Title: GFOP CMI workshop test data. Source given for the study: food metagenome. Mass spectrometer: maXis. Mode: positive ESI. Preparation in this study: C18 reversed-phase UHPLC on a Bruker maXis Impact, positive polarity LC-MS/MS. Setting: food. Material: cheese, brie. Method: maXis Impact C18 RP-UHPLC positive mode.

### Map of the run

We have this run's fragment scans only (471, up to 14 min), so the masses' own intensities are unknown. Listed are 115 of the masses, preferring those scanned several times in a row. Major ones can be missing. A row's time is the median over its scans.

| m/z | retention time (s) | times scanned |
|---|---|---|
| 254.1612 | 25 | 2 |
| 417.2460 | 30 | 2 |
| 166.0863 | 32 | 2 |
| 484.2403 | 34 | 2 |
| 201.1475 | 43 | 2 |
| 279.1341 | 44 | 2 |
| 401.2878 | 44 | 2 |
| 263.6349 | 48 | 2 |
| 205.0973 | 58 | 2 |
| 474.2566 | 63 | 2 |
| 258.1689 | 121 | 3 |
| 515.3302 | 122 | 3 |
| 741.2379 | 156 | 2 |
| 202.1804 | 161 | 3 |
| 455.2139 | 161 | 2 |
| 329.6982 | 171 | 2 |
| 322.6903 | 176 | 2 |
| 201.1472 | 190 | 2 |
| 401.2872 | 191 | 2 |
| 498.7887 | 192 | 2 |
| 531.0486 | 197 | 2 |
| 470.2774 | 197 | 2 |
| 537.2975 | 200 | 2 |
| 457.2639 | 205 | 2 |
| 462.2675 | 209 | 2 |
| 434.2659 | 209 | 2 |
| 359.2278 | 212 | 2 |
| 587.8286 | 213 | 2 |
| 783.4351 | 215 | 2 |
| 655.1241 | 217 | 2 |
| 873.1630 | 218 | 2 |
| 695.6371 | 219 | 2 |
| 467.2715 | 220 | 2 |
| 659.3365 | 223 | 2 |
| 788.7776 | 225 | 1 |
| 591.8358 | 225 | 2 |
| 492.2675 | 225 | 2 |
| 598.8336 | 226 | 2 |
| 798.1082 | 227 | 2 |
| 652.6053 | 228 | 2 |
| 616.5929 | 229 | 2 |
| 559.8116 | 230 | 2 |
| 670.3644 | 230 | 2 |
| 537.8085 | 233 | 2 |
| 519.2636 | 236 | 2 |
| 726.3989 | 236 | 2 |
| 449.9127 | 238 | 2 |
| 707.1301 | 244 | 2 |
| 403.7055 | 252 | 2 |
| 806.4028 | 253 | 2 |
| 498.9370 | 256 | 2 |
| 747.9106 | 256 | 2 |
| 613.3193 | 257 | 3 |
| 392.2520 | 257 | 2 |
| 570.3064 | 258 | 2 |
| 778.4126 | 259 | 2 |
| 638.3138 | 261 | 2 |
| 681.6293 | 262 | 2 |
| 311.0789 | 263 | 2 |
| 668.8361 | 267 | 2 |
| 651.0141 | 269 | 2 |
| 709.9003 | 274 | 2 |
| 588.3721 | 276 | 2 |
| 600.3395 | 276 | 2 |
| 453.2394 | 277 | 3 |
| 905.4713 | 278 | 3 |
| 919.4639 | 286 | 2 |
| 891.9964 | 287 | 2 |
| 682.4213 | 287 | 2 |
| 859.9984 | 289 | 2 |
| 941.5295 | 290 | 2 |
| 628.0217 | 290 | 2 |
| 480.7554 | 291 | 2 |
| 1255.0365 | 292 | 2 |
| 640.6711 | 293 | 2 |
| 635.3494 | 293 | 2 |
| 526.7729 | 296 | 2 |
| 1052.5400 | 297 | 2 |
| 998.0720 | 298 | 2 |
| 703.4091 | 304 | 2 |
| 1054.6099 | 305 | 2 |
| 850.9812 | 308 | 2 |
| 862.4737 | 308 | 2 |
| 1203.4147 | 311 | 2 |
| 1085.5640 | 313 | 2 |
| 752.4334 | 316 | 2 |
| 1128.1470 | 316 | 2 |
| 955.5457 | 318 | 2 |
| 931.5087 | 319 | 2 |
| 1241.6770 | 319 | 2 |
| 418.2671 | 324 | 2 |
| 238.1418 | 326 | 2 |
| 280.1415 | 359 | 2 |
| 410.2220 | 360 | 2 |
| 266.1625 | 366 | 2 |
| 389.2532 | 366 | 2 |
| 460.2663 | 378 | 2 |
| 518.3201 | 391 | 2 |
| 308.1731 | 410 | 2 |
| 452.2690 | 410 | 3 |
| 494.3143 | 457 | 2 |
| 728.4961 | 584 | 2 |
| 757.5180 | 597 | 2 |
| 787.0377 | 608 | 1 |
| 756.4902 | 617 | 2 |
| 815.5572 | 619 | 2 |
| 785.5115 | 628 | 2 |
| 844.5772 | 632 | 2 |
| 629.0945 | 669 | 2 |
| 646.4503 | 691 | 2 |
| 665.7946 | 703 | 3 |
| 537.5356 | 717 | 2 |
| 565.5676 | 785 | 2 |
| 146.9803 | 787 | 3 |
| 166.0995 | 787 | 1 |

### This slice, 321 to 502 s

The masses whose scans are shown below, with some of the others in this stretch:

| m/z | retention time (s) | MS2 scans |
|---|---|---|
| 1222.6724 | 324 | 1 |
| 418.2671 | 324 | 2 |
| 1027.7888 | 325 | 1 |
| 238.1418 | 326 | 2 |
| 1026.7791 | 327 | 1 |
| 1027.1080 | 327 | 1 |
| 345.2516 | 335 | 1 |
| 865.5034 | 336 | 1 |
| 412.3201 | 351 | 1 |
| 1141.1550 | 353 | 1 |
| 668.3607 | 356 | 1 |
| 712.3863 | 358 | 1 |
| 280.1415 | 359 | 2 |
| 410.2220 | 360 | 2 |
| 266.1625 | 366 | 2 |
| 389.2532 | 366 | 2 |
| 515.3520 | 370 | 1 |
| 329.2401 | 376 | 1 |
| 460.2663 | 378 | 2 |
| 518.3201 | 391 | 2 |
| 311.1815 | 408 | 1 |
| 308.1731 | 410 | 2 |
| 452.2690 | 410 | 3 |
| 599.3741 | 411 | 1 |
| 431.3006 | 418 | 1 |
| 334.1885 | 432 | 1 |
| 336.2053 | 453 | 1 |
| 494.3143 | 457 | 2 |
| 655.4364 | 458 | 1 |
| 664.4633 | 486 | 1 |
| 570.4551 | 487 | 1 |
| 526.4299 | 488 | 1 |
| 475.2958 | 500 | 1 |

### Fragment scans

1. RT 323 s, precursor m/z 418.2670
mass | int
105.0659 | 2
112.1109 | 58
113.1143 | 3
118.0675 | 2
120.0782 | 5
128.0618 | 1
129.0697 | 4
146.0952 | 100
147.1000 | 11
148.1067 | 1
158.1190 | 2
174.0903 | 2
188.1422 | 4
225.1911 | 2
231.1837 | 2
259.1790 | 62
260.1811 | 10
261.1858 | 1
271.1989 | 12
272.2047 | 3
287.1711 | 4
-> Best ion formula, uncertain: C23H36N3O4+. (p = 0.64).
Fragment ions:
  m/z 259.1790 C16H23N2O+ (C7H13NO3 lost)
  m/z 146.0952 C10H12N+
  m/z 112.1109 C7H14N+

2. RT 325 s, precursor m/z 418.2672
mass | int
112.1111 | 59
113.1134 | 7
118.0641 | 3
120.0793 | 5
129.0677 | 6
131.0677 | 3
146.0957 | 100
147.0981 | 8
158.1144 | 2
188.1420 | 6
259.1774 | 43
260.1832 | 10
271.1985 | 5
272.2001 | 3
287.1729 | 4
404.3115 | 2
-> Best ion formula, uncertain: C23H36N3O4+. (p = 0.64).
Fragment ions:
  m/z 188.1420 C13H18N+
  m/z 146.0957 C10H12N+
  m/z 112.1111 C7H14N+

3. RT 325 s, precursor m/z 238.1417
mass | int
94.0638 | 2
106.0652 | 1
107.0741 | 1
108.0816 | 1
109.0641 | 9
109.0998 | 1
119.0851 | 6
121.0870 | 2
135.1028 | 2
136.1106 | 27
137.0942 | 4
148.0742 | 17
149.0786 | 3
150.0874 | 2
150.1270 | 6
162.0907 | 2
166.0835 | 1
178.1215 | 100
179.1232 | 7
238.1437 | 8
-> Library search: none. No confident formula. By mass alone: 150.1270 C10H16N+, 119.0851 C9H11+.

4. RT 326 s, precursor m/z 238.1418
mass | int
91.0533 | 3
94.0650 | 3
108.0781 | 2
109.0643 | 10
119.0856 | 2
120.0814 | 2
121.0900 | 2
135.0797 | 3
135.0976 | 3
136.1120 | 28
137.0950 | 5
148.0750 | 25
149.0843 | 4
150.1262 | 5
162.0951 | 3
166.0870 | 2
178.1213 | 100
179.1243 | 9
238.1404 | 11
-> Likely formula C13H19NO3 ([M+H]+, ion C13H20NO3+). (p = 0.85).
Fragment ions:
  m/z 178.1213 C11H16NO+ (C2H4O2 lost)
  m/z 148.0750 C9H10NO+ (C4H10O2 lost)
  m/z 137.0950 C9H13O+ (C4H7NO2 lost)
  m/z 136.1120 C9H14N+ (C4H6O3 lost)
  m/z 109.0643 C7H9O+ (C6H11NO2 lost)

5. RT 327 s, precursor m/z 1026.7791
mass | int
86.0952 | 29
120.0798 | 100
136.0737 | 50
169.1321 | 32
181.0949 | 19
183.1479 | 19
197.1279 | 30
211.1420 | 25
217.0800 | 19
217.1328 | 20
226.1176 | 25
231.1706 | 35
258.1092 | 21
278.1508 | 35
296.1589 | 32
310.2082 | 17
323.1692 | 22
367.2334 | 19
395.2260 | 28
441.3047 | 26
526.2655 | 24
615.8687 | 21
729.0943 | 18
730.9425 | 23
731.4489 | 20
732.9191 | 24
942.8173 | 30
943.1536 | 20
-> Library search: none. No confident formula. By mass alone: 120.0798 C8H10N+.

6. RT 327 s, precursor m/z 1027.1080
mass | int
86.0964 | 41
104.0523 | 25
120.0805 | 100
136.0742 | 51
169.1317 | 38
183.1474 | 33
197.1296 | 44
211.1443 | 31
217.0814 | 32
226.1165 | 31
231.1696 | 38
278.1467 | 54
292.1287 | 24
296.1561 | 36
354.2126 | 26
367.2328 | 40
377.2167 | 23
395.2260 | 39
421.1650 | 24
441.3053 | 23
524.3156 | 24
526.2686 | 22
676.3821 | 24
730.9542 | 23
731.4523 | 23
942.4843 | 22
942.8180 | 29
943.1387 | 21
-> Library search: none. No confident formula. By mass alone: 120.0805 C8H10N+, 86.0964 C5H12N+.

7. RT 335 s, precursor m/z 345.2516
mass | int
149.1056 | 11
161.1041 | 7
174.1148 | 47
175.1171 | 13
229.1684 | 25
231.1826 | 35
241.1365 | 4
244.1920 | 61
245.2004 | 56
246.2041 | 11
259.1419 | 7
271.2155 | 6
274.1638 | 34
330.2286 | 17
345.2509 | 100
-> Likely formula C21H32N2O2 ([M+H]+, ion C21H33N2O2+). (p = 0.76).
Fragment ions:
  m/z 345.2509 precursor
  m/z 330.2286 C20H30N2O2+•
  m/z 271.2155 C18H27N2+ (C3H6O2 lost)
  m/z 245.2004 C16H25N2+ (C5H8O2 lost)
  m/z 244.1920 C16H24N2+•
  m/z 229.1684 C15H21N2+ (C6H12O2 lost)
  m/z 174.1148 C11H14N2+•

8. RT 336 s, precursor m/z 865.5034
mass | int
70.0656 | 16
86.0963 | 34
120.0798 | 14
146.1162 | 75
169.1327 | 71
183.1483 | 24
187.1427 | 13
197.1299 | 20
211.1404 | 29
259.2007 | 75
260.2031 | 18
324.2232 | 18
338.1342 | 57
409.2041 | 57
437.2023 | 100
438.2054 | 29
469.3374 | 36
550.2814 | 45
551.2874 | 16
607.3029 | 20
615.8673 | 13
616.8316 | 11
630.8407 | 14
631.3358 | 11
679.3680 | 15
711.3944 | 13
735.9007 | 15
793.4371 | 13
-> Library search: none. No confident formula. By mass alone: 120.0798 C8H10N+, 86.0963 C5H12N+, 70.0656 C4H8N+.

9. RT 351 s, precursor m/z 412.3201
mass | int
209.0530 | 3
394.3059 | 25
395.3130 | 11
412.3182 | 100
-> Best ion formula, uncertain: C27H42NO2+.

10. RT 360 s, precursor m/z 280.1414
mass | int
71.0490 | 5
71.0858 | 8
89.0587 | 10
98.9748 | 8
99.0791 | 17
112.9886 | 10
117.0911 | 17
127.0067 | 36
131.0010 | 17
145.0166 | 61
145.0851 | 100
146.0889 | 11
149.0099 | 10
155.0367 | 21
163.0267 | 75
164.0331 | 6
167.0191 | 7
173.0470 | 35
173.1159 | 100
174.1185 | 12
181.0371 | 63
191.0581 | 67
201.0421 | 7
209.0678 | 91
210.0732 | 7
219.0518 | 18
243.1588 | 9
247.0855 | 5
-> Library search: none. No confident formula. By mass alone: 117.0911 C6H13O2+, 89.0587 C4H9O2+, 71.0858 C5H11+.

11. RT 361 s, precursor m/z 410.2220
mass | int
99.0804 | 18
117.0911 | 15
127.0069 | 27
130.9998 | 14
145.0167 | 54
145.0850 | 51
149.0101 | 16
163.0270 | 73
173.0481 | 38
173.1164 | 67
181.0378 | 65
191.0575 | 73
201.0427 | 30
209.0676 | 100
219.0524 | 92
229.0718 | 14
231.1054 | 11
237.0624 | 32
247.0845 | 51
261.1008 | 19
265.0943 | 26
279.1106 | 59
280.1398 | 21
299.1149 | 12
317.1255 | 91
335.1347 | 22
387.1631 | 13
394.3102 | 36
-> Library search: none. No confident formula. By mass alone: 117.0911 C6H13O2+, 99.0804 C6H11O+.

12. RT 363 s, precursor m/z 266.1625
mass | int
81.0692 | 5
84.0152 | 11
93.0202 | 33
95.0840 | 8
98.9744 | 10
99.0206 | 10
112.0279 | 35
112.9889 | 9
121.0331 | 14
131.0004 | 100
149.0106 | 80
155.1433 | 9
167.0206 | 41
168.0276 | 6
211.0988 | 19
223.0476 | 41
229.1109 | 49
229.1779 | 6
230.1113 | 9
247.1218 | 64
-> Probably not a sample metabolite as such: calcium adduct ion, CaC10H28NO4+. (p = 0.52)

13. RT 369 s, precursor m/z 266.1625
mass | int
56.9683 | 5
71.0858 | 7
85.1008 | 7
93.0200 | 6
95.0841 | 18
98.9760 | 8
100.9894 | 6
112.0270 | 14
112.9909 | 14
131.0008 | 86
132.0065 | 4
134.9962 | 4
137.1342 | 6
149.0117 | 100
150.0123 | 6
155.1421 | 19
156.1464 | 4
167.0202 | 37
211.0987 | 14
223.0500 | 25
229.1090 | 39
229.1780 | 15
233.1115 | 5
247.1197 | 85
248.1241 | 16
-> Probably not a sample metabolite as such: calcium adduct ion, CaC10H28NO4+. (p = 0.52)

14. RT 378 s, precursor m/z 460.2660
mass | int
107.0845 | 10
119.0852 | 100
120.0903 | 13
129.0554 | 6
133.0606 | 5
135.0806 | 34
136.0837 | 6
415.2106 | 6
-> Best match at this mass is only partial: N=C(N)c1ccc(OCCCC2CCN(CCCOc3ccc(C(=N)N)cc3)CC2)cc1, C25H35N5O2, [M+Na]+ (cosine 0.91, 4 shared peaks). No confident formula. By mass alone: 135.0806 C9H11O+, 119.0852 C9H11+, 107.0845 C8H11+.

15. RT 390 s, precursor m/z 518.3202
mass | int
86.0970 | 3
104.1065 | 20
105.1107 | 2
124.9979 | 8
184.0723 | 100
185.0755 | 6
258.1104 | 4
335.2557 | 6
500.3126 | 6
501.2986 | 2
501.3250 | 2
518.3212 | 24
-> Likely formula C26H48NO7P ([M+H]+, ion C26H49NO7P+). (p = 0.89). Likely class: Glycerophospholipids.
Fragment ions:
  m/z 518.3212 precursor
  m/z 500.3126 C26H47NO6P+ (H2O lost)
  m/z 335.2557 C21H35O3+ (C5H14NO4P lost)
  m/z 184.0723 C5H15NO4P+
  m/z 104.1065 C5H14NO+

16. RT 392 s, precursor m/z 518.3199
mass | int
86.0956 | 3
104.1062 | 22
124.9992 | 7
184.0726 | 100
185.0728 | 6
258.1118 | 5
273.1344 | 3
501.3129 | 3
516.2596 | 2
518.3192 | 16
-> Likely formula C26H48NO7P ([M+H]+, ion C26H49NO7P+). (p = 0.88). Likely class: Glycerophospholipids.
Fragment ions:
  m/z 518.3192 precursor
  m/z 258.1118 C15H16NO3+
  m/z 184.0726 C5H15NO4P+
  m/z 124.9992 C2H6O4P+
  m/z 104.1062 C5H14NO+

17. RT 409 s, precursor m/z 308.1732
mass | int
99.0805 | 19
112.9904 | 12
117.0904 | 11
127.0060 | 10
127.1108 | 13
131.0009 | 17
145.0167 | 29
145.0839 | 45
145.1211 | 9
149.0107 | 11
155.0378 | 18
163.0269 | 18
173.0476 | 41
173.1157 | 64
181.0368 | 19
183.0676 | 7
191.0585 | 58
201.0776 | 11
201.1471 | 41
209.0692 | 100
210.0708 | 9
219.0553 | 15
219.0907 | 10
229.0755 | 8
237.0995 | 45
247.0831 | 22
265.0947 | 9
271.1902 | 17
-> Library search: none. No confident formula. By mass alone: 99.0805 C6H11O+.

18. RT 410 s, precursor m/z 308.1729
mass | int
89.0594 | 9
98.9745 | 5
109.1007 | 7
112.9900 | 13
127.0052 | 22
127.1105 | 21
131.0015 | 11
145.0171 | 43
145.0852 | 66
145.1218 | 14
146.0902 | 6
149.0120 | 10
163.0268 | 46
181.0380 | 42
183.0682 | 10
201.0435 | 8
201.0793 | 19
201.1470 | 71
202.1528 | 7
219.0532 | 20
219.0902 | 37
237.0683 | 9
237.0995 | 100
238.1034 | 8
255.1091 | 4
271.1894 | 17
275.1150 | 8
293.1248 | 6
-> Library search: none. No confident formula. By mass alone: 109.1007 C8H13+, 89.0594 C4H9O2+.

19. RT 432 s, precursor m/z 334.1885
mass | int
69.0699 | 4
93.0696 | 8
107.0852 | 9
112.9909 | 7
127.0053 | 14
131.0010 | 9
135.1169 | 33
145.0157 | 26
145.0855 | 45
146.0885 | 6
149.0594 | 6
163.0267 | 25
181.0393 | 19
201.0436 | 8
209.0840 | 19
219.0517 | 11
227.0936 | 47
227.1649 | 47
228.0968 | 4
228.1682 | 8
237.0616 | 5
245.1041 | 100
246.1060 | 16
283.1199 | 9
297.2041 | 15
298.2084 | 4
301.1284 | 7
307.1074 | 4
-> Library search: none. No confident formula. By mass alone: 135.1169 C10H15+, 107.0852 C8H11+, 93.0696 C7H9+.

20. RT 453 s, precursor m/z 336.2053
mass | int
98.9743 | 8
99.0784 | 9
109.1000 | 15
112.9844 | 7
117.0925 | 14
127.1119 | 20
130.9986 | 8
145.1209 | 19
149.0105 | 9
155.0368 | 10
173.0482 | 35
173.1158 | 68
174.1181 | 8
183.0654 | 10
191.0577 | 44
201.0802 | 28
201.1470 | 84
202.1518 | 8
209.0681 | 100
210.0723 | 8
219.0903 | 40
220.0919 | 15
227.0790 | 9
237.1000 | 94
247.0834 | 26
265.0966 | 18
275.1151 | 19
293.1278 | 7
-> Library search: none. No confident formula. By mass alone: 127.1119 C8H15O+.

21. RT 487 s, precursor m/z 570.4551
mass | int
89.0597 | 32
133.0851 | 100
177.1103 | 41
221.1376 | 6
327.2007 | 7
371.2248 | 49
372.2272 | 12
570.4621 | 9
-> Likely formula C29H60O9 ([M+NH4]+, ion C29H64NO9+). (p = 0.94). Likely class: Organooxygen compounds.
Fragment ions:
  m/z 570.4621 precursor
  m/z 371.2248 C16H35O9+ (C13H29N lost)
  m/z 327.2007 C14H31O8+
  m/z 221.1376 C10H21O5+
  m/z 133.0851 C6H13O3+
  m/z 89.0597 C4H9O2+
Candidates for C29H60O9 [M+NH4]+, with the chance of each:
  CCCCCCCCCCCC(C)OCCOCCOCCOCCOCCOCCOCCOCCO (26%)
  CCCCCCCCCCCCCOCCOCCOCCOCCOCCOCCOCCOCCO (14%)
  CCCCCCCCCCC(CC)OCCOCCOCCOCCOCCOCCOCCOCCO (in silico) (4%)
  CCCCCCC(CCCCCC)OCCOCCOCCOCCOCCOCCOCCOCCO (in silico) (3%)
  none of these (53%)

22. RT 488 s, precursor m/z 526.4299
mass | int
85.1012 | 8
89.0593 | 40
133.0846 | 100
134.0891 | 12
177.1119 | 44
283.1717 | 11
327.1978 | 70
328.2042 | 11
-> Composition C27H60NO8+; not identified further. A better scan would help confirm this.

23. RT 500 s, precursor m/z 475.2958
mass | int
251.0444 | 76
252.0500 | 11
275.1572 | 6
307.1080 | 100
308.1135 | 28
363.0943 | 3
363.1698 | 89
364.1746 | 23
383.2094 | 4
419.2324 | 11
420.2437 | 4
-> Likely formula C28H43O4P ([M+H]+, ion C28H44O4P+). (p = 0.90). Likely class: Organic phosphoric acids and derivatives.
Fragment ions:
  m/z 419.2324 C24H36O4P+ (C4H8 lost)
  m/z 363.1698 C20H28O4P+ (C8H16 lost)
  m/z 307.1080 C16H20O4P+ (C12H24 lost)

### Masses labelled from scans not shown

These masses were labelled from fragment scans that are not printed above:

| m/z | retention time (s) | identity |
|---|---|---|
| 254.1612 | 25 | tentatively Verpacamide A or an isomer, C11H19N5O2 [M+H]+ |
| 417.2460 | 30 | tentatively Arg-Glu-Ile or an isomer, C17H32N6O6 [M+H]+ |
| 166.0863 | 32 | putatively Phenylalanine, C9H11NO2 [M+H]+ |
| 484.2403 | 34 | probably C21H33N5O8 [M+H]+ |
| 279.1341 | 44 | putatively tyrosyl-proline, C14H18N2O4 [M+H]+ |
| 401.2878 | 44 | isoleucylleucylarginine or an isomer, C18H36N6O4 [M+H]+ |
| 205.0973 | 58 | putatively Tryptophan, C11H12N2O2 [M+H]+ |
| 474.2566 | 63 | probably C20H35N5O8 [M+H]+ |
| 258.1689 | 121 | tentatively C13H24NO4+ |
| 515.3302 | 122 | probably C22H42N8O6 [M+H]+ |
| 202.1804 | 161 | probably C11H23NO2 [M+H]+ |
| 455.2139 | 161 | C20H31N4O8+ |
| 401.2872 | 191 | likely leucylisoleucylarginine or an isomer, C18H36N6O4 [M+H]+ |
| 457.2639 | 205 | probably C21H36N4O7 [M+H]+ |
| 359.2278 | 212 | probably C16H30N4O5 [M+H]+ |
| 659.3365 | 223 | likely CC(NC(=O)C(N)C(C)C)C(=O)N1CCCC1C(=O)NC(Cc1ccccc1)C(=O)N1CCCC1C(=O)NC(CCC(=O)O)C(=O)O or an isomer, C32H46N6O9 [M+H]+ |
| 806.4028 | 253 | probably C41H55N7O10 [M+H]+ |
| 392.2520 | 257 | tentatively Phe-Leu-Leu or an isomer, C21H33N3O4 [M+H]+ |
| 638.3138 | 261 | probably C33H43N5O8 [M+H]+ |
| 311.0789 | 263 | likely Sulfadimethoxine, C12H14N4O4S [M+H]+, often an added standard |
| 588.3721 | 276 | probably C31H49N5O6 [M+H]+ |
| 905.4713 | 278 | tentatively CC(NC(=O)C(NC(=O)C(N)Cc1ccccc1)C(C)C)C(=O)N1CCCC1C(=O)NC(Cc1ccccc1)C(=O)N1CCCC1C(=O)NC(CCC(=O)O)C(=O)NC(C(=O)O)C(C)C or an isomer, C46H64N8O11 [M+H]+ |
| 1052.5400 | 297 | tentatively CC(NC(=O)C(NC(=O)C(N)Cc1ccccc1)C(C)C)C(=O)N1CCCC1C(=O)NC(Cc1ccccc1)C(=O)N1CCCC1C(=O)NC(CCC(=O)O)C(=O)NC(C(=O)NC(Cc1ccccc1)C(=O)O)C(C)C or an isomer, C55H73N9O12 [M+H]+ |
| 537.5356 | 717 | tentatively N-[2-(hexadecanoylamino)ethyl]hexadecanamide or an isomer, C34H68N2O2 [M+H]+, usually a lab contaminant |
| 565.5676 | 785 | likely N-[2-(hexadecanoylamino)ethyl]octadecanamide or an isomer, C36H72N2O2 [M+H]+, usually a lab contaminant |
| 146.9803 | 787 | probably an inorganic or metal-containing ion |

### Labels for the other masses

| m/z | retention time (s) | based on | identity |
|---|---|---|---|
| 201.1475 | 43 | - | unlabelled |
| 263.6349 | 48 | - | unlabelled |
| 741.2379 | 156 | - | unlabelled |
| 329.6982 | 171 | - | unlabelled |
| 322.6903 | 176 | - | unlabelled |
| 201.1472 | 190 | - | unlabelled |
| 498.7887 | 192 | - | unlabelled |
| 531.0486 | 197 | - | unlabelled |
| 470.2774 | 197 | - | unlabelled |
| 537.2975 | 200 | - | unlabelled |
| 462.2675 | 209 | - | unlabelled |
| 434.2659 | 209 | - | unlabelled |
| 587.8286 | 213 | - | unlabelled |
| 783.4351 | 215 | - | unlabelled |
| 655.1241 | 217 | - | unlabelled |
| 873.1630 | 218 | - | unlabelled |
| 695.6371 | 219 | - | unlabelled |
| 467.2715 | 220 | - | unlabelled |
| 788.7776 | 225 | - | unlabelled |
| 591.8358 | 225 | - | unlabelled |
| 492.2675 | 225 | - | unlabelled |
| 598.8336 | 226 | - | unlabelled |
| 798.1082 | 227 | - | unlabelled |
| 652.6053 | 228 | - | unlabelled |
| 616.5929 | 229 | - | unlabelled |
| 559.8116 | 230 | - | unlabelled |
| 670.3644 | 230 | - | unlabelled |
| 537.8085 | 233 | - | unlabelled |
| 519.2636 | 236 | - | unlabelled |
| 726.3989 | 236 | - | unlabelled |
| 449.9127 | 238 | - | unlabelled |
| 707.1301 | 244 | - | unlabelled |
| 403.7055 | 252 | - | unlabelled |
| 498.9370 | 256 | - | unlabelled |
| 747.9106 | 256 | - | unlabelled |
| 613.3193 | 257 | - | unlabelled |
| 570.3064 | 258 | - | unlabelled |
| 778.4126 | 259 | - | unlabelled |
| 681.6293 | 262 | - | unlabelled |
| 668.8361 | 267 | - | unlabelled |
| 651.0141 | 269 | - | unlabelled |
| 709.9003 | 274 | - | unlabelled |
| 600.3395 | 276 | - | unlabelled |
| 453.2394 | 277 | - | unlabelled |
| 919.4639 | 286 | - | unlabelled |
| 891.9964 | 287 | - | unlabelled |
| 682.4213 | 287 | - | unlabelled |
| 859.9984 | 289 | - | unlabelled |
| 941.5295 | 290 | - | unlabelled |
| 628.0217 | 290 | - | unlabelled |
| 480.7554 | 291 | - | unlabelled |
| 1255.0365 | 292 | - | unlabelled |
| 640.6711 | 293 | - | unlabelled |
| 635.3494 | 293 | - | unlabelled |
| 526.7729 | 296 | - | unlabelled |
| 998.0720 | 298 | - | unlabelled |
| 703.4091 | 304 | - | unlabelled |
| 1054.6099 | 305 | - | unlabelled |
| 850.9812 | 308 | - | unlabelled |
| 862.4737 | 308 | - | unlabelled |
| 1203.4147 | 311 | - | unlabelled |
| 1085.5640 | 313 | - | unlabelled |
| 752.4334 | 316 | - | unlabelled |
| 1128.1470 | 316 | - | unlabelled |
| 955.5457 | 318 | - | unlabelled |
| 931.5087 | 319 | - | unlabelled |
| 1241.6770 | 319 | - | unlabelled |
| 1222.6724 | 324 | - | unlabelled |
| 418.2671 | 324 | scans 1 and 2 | tentatively C23H36N3O4+ |
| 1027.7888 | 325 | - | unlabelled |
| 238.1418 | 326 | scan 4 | probably C13H19NO3 [M+H]+ |
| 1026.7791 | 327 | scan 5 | unlabelled |
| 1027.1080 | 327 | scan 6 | unlabelled |
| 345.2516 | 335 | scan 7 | probably C21H32N2O2 [M+H]+ |
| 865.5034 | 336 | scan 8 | unlabelled |
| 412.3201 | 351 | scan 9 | tentatively C27H42NO2+ |
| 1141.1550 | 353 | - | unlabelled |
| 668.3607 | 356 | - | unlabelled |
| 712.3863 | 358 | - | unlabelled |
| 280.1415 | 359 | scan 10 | unlabelled |
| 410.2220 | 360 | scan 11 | unlabelled |
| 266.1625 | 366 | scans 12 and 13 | probably a calcium adduct ion |
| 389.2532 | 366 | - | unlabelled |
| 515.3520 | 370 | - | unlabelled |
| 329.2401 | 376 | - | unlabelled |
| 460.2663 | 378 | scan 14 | unlabelled |
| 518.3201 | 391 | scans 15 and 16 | probably C26H48NO7P [M+H]+ |
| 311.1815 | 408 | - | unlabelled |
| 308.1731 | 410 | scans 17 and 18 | unlabelled |
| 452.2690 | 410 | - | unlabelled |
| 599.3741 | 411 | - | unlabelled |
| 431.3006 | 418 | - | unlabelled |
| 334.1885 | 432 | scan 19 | unlabelled |
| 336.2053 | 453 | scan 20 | unlabelled |
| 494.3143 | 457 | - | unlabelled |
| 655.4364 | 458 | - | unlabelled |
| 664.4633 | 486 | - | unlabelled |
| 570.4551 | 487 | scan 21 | probably C29H60O9 [M+NH4]+ |
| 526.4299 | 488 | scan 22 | probably C27H60NO8+ |
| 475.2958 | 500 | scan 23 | probably C28H43O4P [M+H]+ |
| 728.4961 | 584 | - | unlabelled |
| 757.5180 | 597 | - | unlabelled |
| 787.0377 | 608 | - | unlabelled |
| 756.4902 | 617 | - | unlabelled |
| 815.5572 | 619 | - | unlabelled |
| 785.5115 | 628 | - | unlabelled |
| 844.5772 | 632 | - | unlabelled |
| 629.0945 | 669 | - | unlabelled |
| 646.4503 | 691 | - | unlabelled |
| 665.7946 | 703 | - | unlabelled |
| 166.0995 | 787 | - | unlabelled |